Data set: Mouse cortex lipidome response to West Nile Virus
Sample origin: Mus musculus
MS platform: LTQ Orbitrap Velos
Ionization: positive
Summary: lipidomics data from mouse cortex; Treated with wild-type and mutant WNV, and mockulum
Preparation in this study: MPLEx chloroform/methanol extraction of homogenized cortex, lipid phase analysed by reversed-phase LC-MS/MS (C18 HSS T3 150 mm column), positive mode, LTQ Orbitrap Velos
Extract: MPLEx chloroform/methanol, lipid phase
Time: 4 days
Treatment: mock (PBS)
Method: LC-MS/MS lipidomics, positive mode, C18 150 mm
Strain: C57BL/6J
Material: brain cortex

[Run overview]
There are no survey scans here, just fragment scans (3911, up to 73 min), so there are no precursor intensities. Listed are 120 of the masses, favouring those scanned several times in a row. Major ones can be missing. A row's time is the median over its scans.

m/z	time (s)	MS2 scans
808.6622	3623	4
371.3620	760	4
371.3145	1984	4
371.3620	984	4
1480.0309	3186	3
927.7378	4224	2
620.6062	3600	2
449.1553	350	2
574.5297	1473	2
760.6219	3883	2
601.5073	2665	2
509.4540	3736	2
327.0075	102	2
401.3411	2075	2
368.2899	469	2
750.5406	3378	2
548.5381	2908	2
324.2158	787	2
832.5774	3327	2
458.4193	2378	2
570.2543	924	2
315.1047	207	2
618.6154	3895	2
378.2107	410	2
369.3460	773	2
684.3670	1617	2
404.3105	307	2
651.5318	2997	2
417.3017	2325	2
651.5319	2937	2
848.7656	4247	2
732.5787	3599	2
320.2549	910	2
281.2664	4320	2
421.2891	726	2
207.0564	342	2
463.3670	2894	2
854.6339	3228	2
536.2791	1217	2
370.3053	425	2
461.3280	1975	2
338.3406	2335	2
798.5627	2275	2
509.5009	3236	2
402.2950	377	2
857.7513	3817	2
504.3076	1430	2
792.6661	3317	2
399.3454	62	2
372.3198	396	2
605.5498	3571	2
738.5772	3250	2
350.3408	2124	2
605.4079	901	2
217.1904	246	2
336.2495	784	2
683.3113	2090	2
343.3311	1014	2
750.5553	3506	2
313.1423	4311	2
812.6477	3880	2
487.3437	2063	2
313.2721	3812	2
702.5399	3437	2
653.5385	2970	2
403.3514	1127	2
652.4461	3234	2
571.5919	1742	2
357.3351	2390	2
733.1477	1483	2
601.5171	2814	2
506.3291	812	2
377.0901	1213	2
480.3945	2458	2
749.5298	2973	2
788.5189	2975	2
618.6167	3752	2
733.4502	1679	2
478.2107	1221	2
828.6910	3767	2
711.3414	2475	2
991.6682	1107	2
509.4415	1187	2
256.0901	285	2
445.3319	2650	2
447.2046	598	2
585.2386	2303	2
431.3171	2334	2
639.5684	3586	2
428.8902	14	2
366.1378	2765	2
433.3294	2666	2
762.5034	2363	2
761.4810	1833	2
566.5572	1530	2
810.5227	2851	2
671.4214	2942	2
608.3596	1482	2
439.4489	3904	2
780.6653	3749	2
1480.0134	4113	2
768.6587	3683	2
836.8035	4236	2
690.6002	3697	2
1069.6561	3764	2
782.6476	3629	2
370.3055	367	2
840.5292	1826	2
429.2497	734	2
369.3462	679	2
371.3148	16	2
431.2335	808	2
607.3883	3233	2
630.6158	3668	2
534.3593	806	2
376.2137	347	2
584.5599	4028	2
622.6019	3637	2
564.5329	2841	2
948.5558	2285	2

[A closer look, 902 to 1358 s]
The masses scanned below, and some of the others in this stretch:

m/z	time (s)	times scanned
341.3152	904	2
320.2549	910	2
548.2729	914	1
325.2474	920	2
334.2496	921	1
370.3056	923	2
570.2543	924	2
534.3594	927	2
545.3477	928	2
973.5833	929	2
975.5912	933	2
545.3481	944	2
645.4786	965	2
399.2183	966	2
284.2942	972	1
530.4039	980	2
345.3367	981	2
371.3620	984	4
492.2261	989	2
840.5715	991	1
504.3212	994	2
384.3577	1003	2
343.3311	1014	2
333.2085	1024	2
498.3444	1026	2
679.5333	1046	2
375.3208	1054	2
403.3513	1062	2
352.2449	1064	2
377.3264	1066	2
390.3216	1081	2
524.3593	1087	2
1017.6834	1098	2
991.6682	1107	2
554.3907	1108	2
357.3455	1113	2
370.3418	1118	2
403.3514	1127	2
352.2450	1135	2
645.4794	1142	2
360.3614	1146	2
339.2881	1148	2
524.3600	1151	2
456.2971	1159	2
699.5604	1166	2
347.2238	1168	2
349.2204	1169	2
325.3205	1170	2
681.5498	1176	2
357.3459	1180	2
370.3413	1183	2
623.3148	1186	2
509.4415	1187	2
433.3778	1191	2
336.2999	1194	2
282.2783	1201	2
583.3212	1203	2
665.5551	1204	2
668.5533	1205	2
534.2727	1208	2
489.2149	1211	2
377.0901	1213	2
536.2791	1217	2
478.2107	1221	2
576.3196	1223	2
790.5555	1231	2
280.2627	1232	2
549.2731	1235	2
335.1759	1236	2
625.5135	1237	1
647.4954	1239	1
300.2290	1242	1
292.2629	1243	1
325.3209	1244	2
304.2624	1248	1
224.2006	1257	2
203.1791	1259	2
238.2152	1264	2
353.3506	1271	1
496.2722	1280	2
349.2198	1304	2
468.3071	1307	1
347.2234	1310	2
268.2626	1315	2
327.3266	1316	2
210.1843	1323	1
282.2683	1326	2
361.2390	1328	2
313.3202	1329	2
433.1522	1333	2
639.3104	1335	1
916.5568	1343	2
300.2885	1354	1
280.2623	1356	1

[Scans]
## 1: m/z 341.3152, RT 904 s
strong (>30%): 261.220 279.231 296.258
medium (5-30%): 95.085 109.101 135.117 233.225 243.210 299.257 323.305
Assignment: Neutral losses: H2O to 323.305, C2H7N to 296.258. Tentative formulas, best first: C20H41N2O2+ 0.88. Top candidate: [M+H]+ of C20H40N2O2. If C20H41N2O2+: peaks explained: 323.305 C20H39N2O+, 296.258 C18H34NO2+, 233.225 C17H29+, 135.117 C10H15+, 109.101 C8H13+, 95.085 C7H11+. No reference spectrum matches.

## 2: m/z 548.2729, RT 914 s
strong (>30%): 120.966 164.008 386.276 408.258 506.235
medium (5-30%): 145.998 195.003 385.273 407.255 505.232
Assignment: Composition C27H44NNaO7P+; not identified further.

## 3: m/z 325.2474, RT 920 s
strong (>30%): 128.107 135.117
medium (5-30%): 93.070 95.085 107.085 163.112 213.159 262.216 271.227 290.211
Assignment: Neutral losses: H2O + NH3 to 290.211. Tentative formulas, best first: C18H33N2O3+ 0.78. Top candidate: [M+H]+ of C18H32N2O3. If C18H33N2O3+: assigned product ions: 290.211 C18H28NO2+, 271.227 C16H31O3+, 262.216 C17H28NO+, 213.159 C11H21N2O2+, 163.112 C11H15O+, 135.117 C10H15+, 128.107 C7H14NO+, 107.085 C8H11+, 95.085 C7H11+, 93.070 C7H9+. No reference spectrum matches.

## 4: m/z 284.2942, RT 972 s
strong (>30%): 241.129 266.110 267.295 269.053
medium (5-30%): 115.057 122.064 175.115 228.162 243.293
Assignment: Ion formula probably C18H38NO+. Some main peaks are unassigned, so the spectrum may be mixed.

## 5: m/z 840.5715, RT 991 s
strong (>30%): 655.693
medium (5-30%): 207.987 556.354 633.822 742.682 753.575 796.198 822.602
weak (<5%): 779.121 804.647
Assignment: Ion formula probably C46H83NO10P+. Some main peaks are unassigned, so the spectrum may be mixed.

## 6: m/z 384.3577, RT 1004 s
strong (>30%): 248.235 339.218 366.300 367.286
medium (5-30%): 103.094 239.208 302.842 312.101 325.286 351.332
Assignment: Neutral losses: C3H9N to 325.286. Formula: undetermined. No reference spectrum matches.

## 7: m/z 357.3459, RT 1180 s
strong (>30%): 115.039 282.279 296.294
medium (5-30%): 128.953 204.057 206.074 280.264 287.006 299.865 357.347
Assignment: Ion formula probably C21H45N2O2+. Estimated probability 0.70.
Chance of each structure for C21H44N2O2 [M+H]+: 0.43 3-(hexadecanoylamino)-N,N-dimethylpropan-1-amine oxide, CCCCCCCCCCCCCCCC(=O)NCCC[N+](C)(C)[O-]; 0.57 other
Peak formulas, by exact mass: 280.264: C18H34NO+; 282.279: C18H36NO+ (C3H9NO lost); 296.294: C19H38NO+ (C2H7NO lost); 357.347: C21H45N2O2+ (precursor)

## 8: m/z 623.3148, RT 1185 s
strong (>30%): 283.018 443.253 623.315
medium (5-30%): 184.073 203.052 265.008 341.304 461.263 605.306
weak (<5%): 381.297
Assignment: Neutral losses: H2O to 605.306, C6H10O5 to 461.263, C6H12O6 to 443.253. Tentative formulas, best first: C27H53NaO12P+ 0.56. Top candidate: [M+Na]+ of C27H53O12P. If C27H53NaO12P+: peaks explained: 605.306 C27H51NaO11P+, 461.263 C21H43NaO7P+, 443.253 C21H41NaO6P+, 381.297 C21H42NaO4+, 341.304 C21H41O3+, 283.018 C6H13NaO9P+, 265.008 C6H11NaO8P+, 203.052 C6H12NaO6+. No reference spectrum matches.

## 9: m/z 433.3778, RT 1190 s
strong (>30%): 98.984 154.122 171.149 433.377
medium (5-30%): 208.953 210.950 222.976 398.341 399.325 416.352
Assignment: Ion formula probably C27H49N2O2+. Estimated probability 0.89.
Peak formulas, by exact mass: 154.122: C9H16NO+; 171.149: C9H19N2O+; 398.341: C27H44NO+ (H2O + NH3 lost); 416.352: C27H46NO2+ (NH3 lost); 433.377: C27H49N2O2+ (precursor)

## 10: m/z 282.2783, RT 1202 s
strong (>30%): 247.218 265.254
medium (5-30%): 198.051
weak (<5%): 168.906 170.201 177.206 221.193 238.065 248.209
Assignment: Ion formula probably C18H36NO+.

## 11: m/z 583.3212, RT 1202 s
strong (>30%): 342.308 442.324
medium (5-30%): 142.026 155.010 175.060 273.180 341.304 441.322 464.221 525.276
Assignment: Ion C27H52O11P+, likely [M+H]+ of C27H51O11P; structure open.

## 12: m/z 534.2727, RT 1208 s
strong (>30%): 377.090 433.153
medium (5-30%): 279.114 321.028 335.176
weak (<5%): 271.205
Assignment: Tentative formulas, best first: C25H46NO7P2+ 0.47. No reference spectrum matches.

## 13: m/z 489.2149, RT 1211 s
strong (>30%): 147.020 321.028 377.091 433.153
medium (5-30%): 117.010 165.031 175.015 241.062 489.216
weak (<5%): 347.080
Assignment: Neutral losses: C4H8 to 433.153. Tentative formulas, best first: C23H39O7P2+ 0.36. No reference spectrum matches.

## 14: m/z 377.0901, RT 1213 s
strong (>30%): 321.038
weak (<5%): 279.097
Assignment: Likely calcium adduct ion: CaC17H21O7+. This scan alone may not settle the call. Estimated probability 0.77.

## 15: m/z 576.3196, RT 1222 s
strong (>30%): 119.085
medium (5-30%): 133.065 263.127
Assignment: Tentative formulas, best first: C24H50NO14+ 0.51. Top candidate: [M+NH4]+ of C24H46O14. If C24H50NO14+: fragment formulas: 263.127 C15H19O4+, 133.065 C9H9O+, 119.085 C9H11+. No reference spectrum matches.

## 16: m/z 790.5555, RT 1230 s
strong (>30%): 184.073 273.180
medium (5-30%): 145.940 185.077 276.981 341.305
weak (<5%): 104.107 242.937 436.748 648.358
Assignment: Ion formula probably C42H81NO10P+. Estimated probability 0.76.
Peak formulas, by exact mass: 104.107: C5H14NO+; 184.073: C5H15NO4P+; 341.305: C21H41O3+

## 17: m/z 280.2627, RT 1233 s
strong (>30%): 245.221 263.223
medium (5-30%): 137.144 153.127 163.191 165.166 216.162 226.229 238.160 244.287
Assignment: Ion formula probably C18H34NO+.

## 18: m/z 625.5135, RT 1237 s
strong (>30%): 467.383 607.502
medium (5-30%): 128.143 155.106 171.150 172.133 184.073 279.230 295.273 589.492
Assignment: Ion C36H69N2O6+, likely [M+H]+ of C36H68N2O6; structure open. Estimated probability 0.84. Class: Fatty Acyls.
Peak formulas, by exact mass: 128.143: C8H18N+; 155.106: C9H15O2+; 171.150: C9H19N2O+; 172.133: C9H18NO2+; 279.230: C18H31O2+; 295.273: C18H35N2O+; 467.383: C27H51N2O4+ (C9H18O2 lost); 589.492: C36H65N2O4+ (2 H2O lost); 607.502: C36H67N2O5+ (H2O lost)

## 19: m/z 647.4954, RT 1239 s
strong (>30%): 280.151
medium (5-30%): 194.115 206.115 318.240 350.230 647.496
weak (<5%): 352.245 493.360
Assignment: Ion C36H68N2NaO6+, likely [M+Na]+ of C36H68N2O6; structure open. Another ion of the same compound would help confirm this. Estimated probability 0.80.
Peak formulas, by exact mass: 194.115: C9H17NNaO2+; 206.115: C10H17NNaO2+; 280.151: C13H23NNaO4+; 318.240: C18H33NNaO2+; 350.230: C18H33NNaO4+; 647.496: C36H68N2NaO6+ (precursor)

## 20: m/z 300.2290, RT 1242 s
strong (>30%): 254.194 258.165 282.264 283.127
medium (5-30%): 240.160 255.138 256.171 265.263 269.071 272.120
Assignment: Composition C18H31NNaO+; not identified further. Another ion of the same compound would help confirm this.

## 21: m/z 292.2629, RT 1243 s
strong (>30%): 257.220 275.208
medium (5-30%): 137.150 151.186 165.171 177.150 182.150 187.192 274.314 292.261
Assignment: Ion formula probably C19H34NO+. Some main peaks are unassigned, so the spectrum may be mixed.

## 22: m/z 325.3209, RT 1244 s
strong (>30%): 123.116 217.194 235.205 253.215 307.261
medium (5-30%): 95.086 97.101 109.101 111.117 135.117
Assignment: Fragments with one fitting formula: 123.116 C9H15+, 111.117 C8H15+, 109.101 C8H13+, 97.101 C7H13+, 95.086 C7H11+. Formula: undetermined. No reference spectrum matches.

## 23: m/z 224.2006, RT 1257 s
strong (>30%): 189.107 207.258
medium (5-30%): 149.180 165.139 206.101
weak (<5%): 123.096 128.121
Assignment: Composition C14H26NO+; not identified further. This scan alone may not settle the call. Some main peaks are unassigned, so the spectrum may be mixed.

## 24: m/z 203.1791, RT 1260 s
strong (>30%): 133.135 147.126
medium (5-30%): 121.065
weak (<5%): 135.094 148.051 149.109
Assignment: Composition C15H23+; not identified further. This scan alone may not settle the call. Some main peaks are unassigned, so the spectrum may be mixed.

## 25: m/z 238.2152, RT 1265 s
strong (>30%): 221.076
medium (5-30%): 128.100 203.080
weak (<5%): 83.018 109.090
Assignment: Composition C15H28NO+; not identified further. This scan alone may not settle the call. Some main peaks are unassigned, so the spectrum may be mixed.

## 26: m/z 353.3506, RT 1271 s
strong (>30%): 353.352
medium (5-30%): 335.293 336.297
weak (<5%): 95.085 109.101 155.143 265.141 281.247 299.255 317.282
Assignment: Fragments with one fitting formula: 109.101 C8H13+, 95.085 C7H11+. Formula: undetermined. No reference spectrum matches.

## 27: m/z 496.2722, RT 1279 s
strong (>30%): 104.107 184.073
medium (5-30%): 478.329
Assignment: Fragments with one fitting formula: 104.107 C5H14NO+. Tentative formulas, best first: C26H42NO6S+ 0.12. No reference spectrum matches.

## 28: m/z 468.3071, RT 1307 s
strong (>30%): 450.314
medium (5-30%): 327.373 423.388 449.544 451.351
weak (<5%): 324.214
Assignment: Ion formula probably C22H47NO7P+. Some main peaks are unassigned, so the spectrum may be mixed.

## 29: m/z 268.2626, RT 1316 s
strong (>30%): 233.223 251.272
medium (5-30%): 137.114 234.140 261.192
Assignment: Composition C17H34NO+; not identified further. This scan alone may not settle the call. Some main peaks are unassigned, so the spectrum may be mixed.

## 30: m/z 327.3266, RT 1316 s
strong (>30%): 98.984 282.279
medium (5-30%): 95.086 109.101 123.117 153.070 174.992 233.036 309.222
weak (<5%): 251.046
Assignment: Fragments with one fitting formula: 123.117 C9H15+, 109.101 C8H13+, 95.086 C7H11+. Formula: undetermined. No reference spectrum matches.

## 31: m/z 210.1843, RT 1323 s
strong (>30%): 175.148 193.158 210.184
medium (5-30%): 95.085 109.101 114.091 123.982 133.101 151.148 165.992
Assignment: A weak lead: FA 13:2 amide, C13H23NO, [M+H]+. Estimated probability 0.67.
Peak formulas, by exact mass: 95.085: C7H11+ (C6H13NO lost); 109.101: C8H13+ (C5H11NO lost); 114.091: C6H12NO+ (C7H12 lost); 133.101: C10H13+; 151.148: C11H19+ (C2H5NO lost); 175.148: C13H19+ (H2O + NH3 lost); 193.158: C13H21O+ (NH3 lost); 210.184: C13H24NO+ (precursor)

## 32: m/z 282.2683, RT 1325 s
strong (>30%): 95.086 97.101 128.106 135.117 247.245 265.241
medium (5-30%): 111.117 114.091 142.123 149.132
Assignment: Neutral losses: NH3 to 265.241. Formula: undetermined. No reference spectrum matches.

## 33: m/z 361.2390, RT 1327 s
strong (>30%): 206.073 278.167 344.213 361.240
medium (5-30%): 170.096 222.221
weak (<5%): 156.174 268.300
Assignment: Neutral losses: NH3 to 344.213. Tentative formulas, best first: C22H34ClN2+ 0.53. Top candidate: [M+H]+ of C22H33ClN2. If C22H34ClN2+: fragment formulas: 344.213 C22H31ClN+, 278.167 C17H25ClN+, 222.221 C15H28N+, 206.073 C12H13ClN+, 170.096 C12H12N+, 156.174 C10H22N+. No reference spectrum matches.

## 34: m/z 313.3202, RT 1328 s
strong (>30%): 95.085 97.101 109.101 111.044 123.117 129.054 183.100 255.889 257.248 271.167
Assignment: Fragments with one fitting formula: 111.044 C6H7O2+, 109.101 C8H13+, 97.101 C7H13+, 95.085 C7H11+. Formula: undetermined. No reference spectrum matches.

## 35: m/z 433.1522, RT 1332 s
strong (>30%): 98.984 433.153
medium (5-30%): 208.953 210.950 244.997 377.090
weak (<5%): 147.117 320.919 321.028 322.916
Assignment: Neutral losses: C4H8 to 377.090. Fragments with one fitting formula: 147.117 C11H15+. Formula: undetermined. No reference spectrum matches.

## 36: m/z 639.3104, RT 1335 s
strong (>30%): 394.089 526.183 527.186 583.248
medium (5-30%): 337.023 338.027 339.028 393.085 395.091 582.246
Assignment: Neutral losses: C4H8 to 583.248. Formula: undetermined. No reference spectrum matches.

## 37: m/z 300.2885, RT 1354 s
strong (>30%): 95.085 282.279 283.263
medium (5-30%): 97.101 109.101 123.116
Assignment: [M+H]+ of C18H37NO2; probably Palmitoylethanolamide, CCCCCCCCCCCCCCCC(=O)NCCO or a near isomer. Estimated probability 0.74. Class: Organonitrogen compounds.
Peak formulas, by exact mass: 95.085: C7H11+; 97.101: C7H13+; 109.101: C8H13+; 123.116: C9H15+; 282.279: C18H36NO+ (H2O lost); 283.263: C18H35O2+ (NH3 lost)

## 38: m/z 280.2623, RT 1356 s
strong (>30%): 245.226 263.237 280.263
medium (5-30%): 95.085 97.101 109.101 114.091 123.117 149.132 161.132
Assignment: Likely the lipid FA 18:2 amide (C18H33NO, [M+H]+). Estimated probability 0.78.
Peak formulas, by exact mass: 95.085: C7H11+ (C11H23NO lost); 97.101: C7H13+ (C11H21NO lost); 109.101: C8H13+ (C10H21NO lost); 114.091: C6H12NO+ (C12H22 lost); 123.117: C9H15+ (C9H19NO lost); 149.132: C11H17+ (C7H17NO lost); 245.226: C18H29+ (H2O + NH3 lost); 263.237: C18H31O+ (NH3 lost); 280.263: C18H34NO+ (precursor)

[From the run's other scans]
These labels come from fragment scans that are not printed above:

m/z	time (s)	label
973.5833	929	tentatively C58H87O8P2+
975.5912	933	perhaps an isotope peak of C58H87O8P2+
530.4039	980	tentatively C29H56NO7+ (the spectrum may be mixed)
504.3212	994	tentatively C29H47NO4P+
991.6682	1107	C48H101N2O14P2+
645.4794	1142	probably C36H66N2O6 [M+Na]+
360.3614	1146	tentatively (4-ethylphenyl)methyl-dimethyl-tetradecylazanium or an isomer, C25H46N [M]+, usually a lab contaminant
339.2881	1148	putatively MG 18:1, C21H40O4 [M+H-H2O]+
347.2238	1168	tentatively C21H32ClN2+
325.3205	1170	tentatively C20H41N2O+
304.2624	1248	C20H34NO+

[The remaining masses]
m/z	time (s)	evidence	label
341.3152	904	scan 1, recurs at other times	unlabelled (perhaps background, or a peak's tail)
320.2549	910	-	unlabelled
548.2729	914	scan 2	probably C27H44NNaO7P+
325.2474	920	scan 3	unlabelled
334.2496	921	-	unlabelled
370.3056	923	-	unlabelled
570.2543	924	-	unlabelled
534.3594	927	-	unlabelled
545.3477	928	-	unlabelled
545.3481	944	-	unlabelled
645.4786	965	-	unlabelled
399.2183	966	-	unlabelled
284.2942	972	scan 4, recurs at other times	tentatively C18H38NO+ (the spectrum may be mixed) (perhaps background, or a peak's tail)
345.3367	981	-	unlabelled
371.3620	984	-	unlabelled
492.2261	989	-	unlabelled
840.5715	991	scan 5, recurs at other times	tentatively C46H83NO10P+ (the spectrum may be mixed) (perhaps background, or a peak's tail)
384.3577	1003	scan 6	unlabelled
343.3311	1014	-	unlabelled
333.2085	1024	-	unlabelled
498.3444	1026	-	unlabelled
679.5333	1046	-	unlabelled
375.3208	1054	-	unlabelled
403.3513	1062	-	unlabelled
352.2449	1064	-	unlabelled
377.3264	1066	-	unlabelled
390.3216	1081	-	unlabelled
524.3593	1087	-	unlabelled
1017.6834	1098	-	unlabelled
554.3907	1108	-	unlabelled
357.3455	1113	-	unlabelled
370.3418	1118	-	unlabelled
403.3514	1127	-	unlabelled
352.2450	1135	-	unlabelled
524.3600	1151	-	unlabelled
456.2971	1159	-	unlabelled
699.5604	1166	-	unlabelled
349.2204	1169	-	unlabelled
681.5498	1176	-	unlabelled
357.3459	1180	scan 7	tentatively C21H45N2O2+
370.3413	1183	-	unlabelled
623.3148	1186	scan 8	unlabelled
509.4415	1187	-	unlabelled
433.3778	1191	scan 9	tentatively C27H49N2O2+
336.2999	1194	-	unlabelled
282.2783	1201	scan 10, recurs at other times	tentatively C18H36NO+ (perhaps background, or a peak's tail)
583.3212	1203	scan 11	probably C27H51O11P [M+H]+
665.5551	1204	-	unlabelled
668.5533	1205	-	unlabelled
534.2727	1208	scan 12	unlabelled
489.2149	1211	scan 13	unlabelled
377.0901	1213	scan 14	probably a calcium adduct ion
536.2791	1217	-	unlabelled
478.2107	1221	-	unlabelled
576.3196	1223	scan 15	unlabelled
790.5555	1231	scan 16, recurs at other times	tentatively C42H81NO10P+ (perhaps background, or a peak's tail)
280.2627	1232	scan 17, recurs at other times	tentatively C18H34NO+ (perhaps background, or a peak's tail)
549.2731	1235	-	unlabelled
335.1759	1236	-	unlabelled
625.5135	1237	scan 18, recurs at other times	probably C36H68N2O6 [M+H]+ (perhaps background, or a peak's tail)
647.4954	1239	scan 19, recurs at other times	probably C36H68N2O6 [M+Na]+ (perhaps background, or a peak's tail)
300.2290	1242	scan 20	probably C18H31NNaO+
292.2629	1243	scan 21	tentatively C19H34NO+ (the spectrum may be mixed)
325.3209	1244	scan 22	unlabelled
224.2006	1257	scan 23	probably C14H26NO+ (the spectrum may be mixed)
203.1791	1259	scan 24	probably C15H23+ (the spectrum may be mixed)
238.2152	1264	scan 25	probably C15H28NO+ (the spectrum may be mixed)
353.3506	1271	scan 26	unlabelled
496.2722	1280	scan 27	unlabelled
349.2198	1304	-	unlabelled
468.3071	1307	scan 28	tentatively C22H47NO7P+ (the spectrum may be mixed)
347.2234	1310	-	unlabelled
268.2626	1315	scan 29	probably C17H34NO+ (the spectrum may be mixed)
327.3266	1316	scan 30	unlabelled
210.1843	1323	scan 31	tentatively FA 13:2 amide, C13H23NO [M+H]+
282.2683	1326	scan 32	unlabelled
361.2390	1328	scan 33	unlabelled
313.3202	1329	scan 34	unlabelled
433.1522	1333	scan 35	unlabelled
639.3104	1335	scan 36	unlabelled
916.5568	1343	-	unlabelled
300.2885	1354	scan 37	likely Palmitoylethanolamide or an isomer, C18H37NO2 [M+H]+
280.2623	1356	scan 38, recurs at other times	likely FA 18:2 amide, C18H33NO [M+H]+ (perhaps background, or a peak's tail)